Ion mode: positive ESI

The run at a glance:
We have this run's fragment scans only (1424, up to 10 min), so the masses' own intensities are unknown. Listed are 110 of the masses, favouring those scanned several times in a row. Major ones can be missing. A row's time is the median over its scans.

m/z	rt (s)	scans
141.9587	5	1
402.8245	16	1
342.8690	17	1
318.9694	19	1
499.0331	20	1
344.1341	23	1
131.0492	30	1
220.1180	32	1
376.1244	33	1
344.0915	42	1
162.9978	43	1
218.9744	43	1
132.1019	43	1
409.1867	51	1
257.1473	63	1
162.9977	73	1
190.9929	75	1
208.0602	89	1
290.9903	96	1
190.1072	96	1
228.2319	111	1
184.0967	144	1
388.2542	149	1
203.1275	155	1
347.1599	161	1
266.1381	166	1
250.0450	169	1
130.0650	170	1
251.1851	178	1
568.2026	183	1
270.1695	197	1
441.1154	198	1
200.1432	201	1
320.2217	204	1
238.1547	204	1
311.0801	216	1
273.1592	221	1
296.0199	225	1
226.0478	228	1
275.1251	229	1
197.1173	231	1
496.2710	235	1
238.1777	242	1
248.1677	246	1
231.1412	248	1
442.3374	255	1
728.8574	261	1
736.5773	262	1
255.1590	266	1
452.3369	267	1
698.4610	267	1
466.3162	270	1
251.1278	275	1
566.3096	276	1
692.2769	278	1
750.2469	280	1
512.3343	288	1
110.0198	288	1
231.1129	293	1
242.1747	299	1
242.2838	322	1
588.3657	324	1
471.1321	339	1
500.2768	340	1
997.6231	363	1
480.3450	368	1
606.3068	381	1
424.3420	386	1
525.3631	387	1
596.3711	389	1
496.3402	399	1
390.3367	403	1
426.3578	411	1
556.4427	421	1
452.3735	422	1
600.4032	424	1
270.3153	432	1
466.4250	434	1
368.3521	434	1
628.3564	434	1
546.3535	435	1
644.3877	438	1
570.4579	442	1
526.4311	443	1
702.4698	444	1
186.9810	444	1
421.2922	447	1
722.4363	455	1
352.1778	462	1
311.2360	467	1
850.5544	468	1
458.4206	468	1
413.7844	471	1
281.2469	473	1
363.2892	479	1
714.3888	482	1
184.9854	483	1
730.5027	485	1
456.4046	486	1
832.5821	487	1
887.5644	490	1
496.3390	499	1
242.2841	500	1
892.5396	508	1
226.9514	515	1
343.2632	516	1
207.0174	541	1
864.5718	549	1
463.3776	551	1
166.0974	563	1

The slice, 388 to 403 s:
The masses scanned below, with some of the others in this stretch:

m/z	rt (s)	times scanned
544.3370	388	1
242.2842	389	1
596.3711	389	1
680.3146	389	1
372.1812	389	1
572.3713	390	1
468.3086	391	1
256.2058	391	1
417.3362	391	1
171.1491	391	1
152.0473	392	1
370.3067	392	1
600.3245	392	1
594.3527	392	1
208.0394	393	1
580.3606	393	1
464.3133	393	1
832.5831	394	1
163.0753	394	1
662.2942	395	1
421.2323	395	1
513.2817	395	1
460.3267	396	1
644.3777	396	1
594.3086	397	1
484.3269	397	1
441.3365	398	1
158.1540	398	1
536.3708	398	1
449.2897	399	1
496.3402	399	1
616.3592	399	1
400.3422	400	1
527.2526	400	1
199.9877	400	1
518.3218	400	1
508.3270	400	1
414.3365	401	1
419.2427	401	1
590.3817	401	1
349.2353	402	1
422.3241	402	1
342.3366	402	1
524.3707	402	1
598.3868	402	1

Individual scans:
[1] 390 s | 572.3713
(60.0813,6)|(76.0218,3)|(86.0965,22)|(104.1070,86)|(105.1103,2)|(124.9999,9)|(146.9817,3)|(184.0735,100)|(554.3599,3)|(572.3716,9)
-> Lipid LPC 22:4 (C30H54NO7P, [M+H]+); chains and positions are not fixed. (p = 0.97).
Peak assignments: 572.3716 C30H55NO7P+ (precursor); 184.0735 C5H15NO4P+; 124.9999 C2H6O4P+; 104.1070 C5H14NO+; 86.0965 C5H12N+; 60.0813 C3H10N+

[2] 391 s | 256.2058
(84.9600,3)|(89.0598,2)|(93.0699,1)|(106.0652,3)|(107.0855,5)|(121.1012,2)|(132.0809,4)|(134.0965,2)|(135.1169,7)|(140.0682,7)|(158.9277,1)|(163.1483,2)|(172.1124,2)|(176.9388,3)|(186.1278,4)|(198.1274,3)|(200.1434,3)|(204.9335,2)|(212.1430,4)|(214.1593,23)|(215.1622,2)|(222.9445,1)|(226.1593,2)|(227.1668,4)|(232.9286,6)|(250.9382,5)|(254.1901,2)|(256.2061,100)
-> Best ion formula, uncertain: C18H26N+. (p = 0.69).
Peak assignments: 256.2061 C18H26N+ (precursor); 227.1668 C16H21N+•; 226.1593 C16H20N+ (C2H6 lost); 214.1593 C15H20N+ (C3H6 lost); 212.1430 C15H18N+ (C3H8 lost); 200.1434 C14H18N+ (C4H8 lost); 198.1274 C14H16N+ (C4H10 lost); 186.1278 C13H16N+ (C5H10 lost); 172.1124 C12H14N+ (C6H12 lost); 163.1483 C12H19+ (C6H7N lost); 135.1169 C10H15+; 134.0965 C9H12N+; 132.0809 C9H10N+; 121.1012 C9H13+; 107.0855 C8H11+; 106.0652 C7H8N+
Candidates for C18H25N [M+H]+, with the chance of each: 3,5-diethyl-1-phenyl-2-propyl-2H-pyridine, CCCC1C(CC)=CC(CC)=CN1c1ccccc1 (0.47); not listed (0.53)

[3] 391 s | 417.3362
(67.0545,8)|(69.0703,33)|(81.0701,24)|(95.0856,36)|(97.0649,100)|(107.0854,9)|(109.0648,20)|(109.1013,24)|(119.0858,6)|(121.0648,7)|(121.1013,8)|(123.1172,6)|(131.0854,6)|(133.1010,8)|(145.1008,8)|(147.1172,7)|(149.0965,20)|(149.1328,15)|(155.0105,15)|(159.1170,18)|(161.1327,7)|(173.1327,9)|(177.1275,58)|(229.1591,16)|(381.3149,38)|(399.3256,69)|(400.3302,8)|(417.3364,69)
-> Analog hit: cholestan-6-oxo-3,5-diol (LMST01010126) | CC(C)CCCC(C)C1CCC2C3CC(=O)C4(O)CC(O)CCC4(C)C3CCC12C | [M+H-H2O]+ | delta +15.9949 | +O. That gives C27H45O3+. The scaffold is a hypothesis.
Peak assignments: 417.3364 C27H45O3+ (precursor); 399.3256 C27H43O2+ (H2O lost); 381.3149 C27H41O+ (2 H2O lost); 229.1591 C16H21O+; 177.1275 C12H17O+; 173.1327 C13H17+; 161.1327 C12H17+; 159.1170 C12H15+; 149.1328 C11H17+; 149.0965 C10H13O+; 147.1172 C11H15+; 145.1008 C11H13+; 133.1010 C10H13+; 131.0854 C10H11+; 123.1172 C9H15+; 121.1013 C9H13+; 121.0648 C8H9O+; 119.0858 C9H11+; 109.1013 C8H13+; 109.0648 C7H9O+; 107.0854 C8H11+; 97.0649 C6H9O+; 95.0856 C7H11+; 81.0701 C6H9+; 69.0703 C5H9+; 67.0545 C5H7+

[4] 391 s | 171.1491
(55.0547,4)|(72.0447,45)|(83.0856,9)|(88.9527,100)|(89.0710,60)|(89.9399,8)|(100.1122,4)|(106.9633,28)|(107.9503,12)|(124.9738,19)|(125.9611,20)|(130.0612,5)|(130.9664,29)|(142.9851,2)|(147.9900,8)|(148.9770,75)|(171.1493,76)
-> Ion C9H19N2O+, likely [M+H]+ of C9H18N2O; structure open. Much of the strong signal is not assigned to this ion.

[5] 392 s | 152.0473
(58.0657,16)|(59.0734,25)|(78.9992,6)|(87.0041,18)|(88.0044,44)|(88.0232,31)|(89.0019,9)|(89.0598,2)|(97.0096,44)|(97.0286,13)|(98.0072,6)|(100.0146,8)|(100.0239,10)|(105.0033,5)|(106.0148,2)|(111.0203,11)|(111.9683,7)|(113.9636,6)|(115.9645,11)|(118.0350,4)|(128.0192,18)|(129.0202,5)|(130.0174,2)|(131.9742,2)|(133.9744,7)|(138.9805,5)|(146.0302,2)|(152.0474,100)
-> By mass alone: 97.0286 C5H5O2+, 58.0657 C3H8N+.

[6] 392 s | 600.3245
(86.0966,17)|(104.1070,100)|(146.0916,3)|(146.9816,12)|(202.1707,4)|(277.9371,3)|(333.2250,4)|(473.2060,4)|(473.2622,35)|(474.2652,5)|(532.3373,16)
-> By mass alone: 104.1070 C5H14NO+, 86.0966 C5H12N+. Commonly read as 104.1070 (choline), 86.0966 (leucine or isoleucine immonium), though other structures fit.

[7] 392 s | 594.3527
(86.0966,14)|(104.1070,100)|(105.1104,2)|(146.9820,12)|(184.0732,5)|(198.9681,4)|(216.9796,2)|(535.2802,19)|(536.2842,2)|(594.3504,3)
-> Comes out with scan 1, and together they fit one molecule, C30H54NO7P, as [M+H]+ there and [M+Na]+ here. A weak lead: LPC 22:4, C30H54NO7P, [M+Na]+. (p = 0.62).
Peak assignments: 594.3504 C30H54NNaO7P+ (precursor); 535.2802 C27H45NaO7P+ (C3H9N lost); 146.9820 C2H5NaO4P+; 104.1070 C5H14NO+; 86.0966 C5H12N+

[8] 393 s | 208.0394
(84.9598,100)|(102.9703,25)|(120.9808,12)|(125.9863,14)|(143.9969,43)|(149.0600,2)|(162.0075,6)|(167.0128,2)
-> Probably not a sample metabolite as such: calcium adduct ion, CaC7H10N3O2+. (p = 0.80)

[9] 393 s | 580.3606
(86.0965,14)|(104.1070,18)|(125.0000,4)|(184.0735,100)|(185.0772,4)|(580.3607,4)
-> Ion C28H55NO9P+, likely [M+H]+ of C28H54NO9P; structure open. (p = 0.93). Likely class: Glycerophospholipids.
Peak assignments: 580.3607 C28H55NO9P+ (precursor); 184.0735 C5H15NO4P+; 125.0000 C2H6O4P+; 104.1070 C5H14NO+; 86.0965 C5H12N+

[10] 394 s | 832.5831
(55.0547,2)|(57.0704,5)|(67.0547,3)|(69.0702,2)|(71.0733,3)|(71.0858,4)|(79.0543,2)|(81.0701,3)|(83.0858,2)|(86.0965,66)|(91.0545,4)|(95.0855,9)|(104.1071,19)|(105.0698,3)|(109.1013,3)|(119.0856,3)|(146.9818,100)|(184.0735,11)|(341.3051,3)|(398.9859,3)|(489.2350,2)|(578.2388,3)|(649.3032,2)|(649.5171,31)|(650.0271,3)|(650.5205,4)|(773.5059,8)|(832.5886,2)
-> Ion C46H84NNaO8P+, likely [M+Na]+ of C46H84NO8P; structure open. (p = 0.84).
Peak assignments: 832.5886 C46H84NNaO8P+ (precursor); 773.5059 C43H75NaO8P+ (C3H9N lost); 146.9818 C2H5NaO4P+; 104.1071 C5H14NO+; 95.0855 C7H11+; 86.0965 C5H12N+; 71.0858 C5H11+; 57.0704 C4H9+

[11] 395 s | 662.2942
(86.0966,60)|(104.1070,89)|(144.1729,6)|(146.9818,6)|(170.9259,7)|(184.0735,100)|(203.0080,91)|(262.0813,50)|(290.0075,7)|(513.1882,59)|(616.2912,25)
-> Precursor loses CH2O2 to 616.2912. By mass alone: 104.1070 C5H14NO+, 86.0966 C5H12N+. Commonly read as 104.1070 (choline), though other structures fit.

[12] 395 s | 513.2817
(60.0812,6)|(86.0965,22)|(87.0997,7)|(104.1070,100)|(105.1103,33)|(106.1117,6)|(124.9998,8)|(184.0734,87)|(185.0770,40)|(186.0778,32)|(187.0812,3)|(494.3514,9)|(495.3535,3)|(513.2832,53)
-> By mass alone: 104.1070 C5H14NO+, 86.0965 C5H12N+, 60.0812 C3H10N+. Commonly read as 104.1070 (choline), though other structures fit.

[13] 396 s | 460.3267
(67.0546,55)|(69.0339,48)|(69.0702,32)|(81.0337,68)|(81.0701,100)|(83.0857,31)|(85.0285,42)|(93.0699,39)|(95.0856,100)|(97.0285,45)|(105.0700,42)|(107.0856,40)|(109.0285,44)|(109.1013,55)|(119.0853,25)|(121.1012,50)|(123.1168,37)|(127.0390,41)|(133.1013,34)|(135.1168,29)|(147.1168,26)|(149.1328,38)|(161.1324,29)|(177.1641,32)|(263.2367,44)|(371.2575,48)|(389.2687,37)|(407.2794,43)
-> A weak lead: FA 18:2 ester of glucose, C24H42O7, [M+NH4]+. (p = 0.51).
Peak assignments: 407.2794 C24H39O5+ (2 H2O + NH3 lost); 389.2687 C24H37O4+; 371.2575 C24H35O3+; 263.2367 C18H31O+; 177.1641 C13H21+; 161.1324 C12H17+; 149.1328 C11H17+; 147.1168 C11H15+; 135.1168 C10H15+; 133.1013 C10H13+; 127.0390 C6H7O3+; 123.1168 C9H15+; 121.1012 C9H13+; 119.0853 C9H11+; 109.1013 C8H13+; 109.0285 C6H5O2+; 107.0856 C8H11+; 105.0700 C8H9+; 97.0285 C5H5O2+; 95.0856 C7H11+; 93.0699 C7H9+; 85.0285 C4H5O2+; 83.0857 C6H11+; 81.0701 C6H9+; 81.0337 C5H5O+; 69.0702 C5H9+; 69.0339 C4H5O+; 67.0546 C5H7+

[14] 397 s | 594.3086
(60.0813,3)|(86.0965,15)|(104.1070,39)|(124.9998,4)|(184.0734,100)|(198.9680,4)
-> By mass alone: 104.1070 C5H14NO+, 86.0965 C5H12N+. Commonly read as 104.1070 (choline), though other structures fit.

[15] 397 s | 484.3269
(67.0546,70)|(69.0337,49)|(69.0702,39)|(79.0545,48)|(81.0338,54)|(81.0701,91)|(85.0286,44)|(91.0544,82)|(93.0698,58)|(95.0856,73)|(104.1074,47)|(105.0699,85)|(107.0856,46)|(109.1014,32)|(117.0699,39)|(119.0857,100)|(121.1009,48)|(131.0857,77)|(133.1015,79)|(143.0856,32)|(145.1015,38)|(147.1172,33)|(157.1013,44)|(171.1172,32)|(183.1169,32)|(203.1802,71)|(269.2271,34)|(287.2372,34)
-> Best ion formula, uncertain: C26H46NO7+. (p = 0.87).
Peak assignments: 287.2372 C20H31O+; 203.1802 C15H23+; 183.1169 C14H15+; 171.1172 C13H15+; 157.1013 C12H13+; 147.1172 C11H15+; 145.1015 C11H13+; 143.0856 C11H11+; 133.1015 C10H13+; 131.0857 C10H11+; 121.1009 C9H13+; 119.0857 C9H11+; 117.0699 C9H9+; 109.1014 C8H13+; 107.0856 C8H11+; 105.0699 C8H9+; 95.0856 C7H11+; 93.0698 C7H9+; 91.0544 C7H7+; 85.0286 C4H5O2+; 81.0701 C6H9+; 81.0338 C5H5O+; 79.0545 C6H7+; 69.0702 C5H9+; 69.0337 C4H5O+; 67.0546 C5H7+

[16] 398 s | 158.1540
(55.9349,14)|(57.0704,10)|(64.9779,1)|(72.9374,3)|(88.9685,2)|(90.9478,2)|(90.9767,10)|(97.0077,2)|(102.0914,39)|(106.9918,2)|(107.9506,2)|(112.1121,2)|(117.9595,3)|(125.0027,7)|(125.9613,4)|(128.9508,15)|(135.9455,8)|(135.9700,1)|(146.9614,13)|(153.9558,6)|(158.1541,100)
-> Ion C9H20NO+, likely [M+H]+ of C9H19NO; structure open.

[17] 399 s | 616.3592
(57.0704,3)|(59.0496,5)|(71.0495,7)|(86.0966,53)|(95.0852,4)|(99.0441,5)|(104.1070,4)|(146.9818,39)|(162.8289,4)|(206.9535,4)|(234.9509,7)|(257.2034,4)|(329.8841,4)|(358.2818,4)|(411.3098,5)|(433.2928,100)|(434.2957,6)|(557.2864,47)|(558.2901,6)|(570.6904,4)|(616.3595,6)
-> A weak lead: PC 21:1;O, C29H56NO9P, [M+Na]+. (p = 0.58).
Peak assignments: 616.3595 C29H56NNaO9P+ (precursor); 557.2864 C26H47NaO9P+ (C3H9N lost); 433.2928 C24H42NaO5+; 146.9818 C2H5NaO4P+; 99.0441 C5H7O2+; 95.0852 C7H11+; 86.0966 C5H12N+; 71.0495 C4H7O+; 59.0496 C3H7O+

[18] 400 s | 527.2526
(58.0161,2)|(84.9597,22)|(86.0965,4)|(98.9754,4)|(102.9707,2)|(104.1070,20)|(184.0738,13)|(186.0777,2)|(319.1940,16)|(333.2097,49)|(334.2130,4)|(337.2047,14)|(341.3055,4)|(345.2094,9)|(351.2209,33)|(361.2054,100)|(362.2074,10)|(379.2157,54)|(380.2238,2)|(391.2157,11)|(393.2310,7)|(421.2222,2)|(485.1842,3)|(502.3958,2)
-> Precursor loses C6H8O6 to 351.2209. By mass alone: 104.1070 C5H14NO+. Commonly read as 104.1070 (choline), though other structures fit.

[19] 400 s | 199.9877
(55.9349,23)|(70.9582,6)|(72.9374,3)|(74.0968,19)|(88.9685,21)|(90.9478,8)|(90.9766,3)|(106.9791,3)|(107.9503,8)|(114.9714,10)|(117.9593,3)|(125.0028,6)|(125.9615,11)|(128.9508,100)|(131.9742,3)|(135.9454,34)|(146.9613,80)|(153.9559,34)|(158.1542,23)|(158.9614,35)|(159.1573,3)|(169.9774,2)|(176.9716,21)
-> Reads as inorganic or metal-containing ion. (p = 0.80)

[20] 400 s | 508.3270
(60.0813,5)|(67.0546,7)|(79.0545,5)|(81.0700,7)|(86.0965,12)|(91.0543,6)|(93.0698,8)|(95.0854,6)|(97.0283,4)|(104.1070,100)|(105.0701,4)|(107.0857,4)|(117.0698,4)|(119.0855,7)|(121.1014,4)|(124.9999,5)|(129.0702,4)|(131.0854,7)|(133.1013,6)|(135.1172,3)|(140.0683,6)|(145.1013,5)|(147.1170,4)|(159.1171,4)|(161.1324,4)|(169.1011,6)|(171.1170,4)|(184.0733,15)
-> Best ion formula, uncertain: C28H46NO7+. This scan alone may not settle the call. (p = 0.86).
Peak assignments: 171.1170 C13H15+; 169.1011 C13H13+; 159.1171 C12H15+; 145.1013 C11H13+; 133.1013 C10H13+; 131.0854 C10H11+; 129.0702 C10H9+; 121.1014 C9H13+; 119.0855 C9H11+; 117.0698 C9H9+; 107.0857 C8H11+; 105.0701 C8H9+; 104.1070 C5H14NO+; 95.0854 C7H11+; 93.0698 C7H9+; 91.0543 C7H7+; 86.0965 C5H12N+; 81.0700 C6H9+; 79.0545 C6H7+; 67.0546 C5H7+; 60.0813 C3H10N+

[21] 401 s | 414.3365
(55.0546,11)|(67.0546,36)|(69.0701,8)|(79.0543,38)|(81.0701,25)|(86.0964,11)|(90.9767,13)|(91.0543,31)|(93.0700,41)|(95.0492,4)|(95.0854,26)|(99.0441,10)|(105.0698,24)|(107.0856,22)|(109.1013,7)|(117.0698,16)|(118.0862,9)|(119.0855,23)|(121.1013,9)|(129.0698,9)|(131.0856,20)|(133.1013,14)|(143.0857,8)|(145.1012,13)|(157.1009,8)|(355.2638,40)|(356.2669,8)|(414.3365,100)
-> Probably FA 22:6 ester of choline, C27H44NO2, as [M]+. (p = 0.75).
Peak assignments: 414.3365 C27H44NO2+ (precursor); 355.2638 C24H35O2+ (C3H9N lost); 157.1009 C12H13+; 145.1012 C11H13+; 143.0857 C11H11+; 133.1013 C10H13+; 131.0856 C10H11+; 129.0698 C10H9+; 121.1013 C9H13+; 119.0855 C9H11+; 118.0862 C5H12NO2+; 117.0698 C9H9+; 109.1013 C8H13+; 107.0856 C8H11+; 105.0698 C8H9+; 99.0441 C5H7O2+; 95.0854 C7H11+; 95.0492 C6H7O+; 93.0700 C7H9+; 91.0543 C7H7+; 86.0964 C5H12N+; 81.0701 C6H9+; 79.0543 C6H7+; 69.0701 C5H9+; 67.0546 C5H7+; 55.0546 C4H7+

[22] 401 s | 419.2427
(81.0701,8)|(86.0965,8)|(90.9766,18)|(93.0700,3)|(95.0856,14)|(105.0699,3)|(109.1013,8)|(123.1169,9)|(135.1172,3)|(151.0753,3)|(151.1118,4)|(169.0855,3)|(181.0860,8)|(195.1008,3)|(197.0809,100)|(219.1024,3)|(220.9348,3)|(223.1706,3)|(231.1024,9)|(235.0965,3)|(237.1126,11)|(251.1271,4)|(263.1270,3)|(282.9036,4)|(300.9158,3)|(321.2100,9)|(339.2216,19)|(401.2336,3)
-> Best ion formula, uncertain: C24H35O6+. (p = 0.67).
Peak assignments: 237.1126 C13H17O4+; 231.1024 C14H15O3+; 197.0809 C10H13O4+; 181.0860 C10H13O3+; 151.1118 C10H15O+; 123.1169 C9H15+; 109.1013 C8H13+; 95.0856 C7H11+; 81.0701 C6H9+

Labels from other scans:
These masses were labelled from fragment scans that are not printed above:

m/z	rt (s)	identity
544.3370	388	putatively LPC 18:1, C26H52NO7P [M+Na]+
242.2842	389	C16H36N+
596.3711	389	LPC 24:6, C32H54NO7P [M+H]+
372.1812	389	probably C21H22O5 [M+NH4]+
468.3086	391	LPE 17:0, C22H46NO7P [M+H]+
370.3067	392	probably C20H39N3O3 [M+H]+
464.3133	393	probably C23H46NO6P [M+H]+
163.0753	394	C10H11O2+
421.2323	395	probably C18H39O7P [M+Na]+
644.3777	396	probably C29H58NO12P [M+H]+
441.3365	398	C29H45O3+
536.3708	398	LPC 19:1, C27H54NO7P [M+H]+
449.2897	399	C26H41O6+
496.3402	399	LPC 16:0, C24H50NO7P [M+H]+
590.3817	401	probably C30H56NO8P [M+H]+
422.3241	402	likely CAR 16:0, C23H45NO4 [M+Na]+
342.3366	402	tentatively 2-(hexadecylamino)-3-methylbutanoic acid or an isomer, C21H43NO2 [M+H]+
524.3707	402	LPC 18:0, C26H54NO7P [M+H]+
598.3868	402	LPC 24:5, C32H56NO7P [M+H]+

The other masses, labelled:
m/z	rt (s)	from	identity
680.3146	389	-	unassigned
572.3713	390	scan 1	LPC 22:4, C30H54NO7P [M+H]+
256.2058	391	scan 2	tentatively C18H26N+
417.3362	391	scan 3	C27H45O3+
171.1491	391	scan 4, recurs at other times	probably C9H18N2O [M+H]+ (the spectrum may be mixed) (perhaps background, or a peak's tail)
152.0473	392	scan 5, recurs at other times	unassigned (perhaps background, or a peak's tail)
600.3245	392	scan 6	unassigned
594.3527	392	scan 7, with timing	probably [M+Na]+ of the molecule that gives 572.3713 (LPC 22:4)
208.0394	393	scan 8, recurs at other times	probably a calcium adduct ion (perhaps background, or a peak's tail)
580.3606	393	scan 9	probably C28H54NO9P [M+H]+
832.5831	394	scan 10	probably C46H84NO8P [M+Na]+
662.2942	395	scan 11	unassigned
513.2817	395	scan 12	unassigned
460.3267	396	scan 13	tentatively FA 18:2 ester of glucose, C24H42O7 [M+NH4]+
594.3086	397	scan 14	unassigned
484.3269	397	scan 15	tentatively C26H46NO7+
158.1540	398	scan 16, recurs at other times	probably C9H19NO [M+H]+ (perhaps background, or a peak's tail)
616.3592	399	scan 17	tentatively PC 21:1;O, C29H56NO9P [M+Na]+
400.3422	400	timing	probably [M+H]+ of the molecule that gives 422.3241 (likely CAR 16:0)
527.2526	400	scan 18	unassigned
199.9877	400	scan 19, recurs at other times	probably an inorganic or metal-containing ion (perhaps background, or a peak's tail)
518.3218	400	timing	probably [M+Na]+ of the molecule that gives 496.3402 (LPC 16:0)
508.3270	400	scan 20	tentatively C28H46NO7+
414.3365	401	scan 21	likely FA 22:6 ester of choline, C27H44NO2 [M]+
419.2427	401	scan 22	tentatively C24H35O6+
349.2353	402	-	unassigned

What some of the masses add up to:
- At 390 s, 2 masses probably come from one molecule, LPC 22:4 (C30H54NO7P): 572.3713 [M+H]+ and 594.3527 [M+Na]+.
- At 399 s, 2 masses probably come from one molecule, LPC 16:0 (C24H50NO7P): 496.3402 [M+H]+ and 518.3218 [M+Na]+.
- At 402 s, 2 masses probably come from one molecule, likely CAR 16:0 (C23H45NO4): 422.3241 [M+Na]+ and 400.3422 [M+H]+.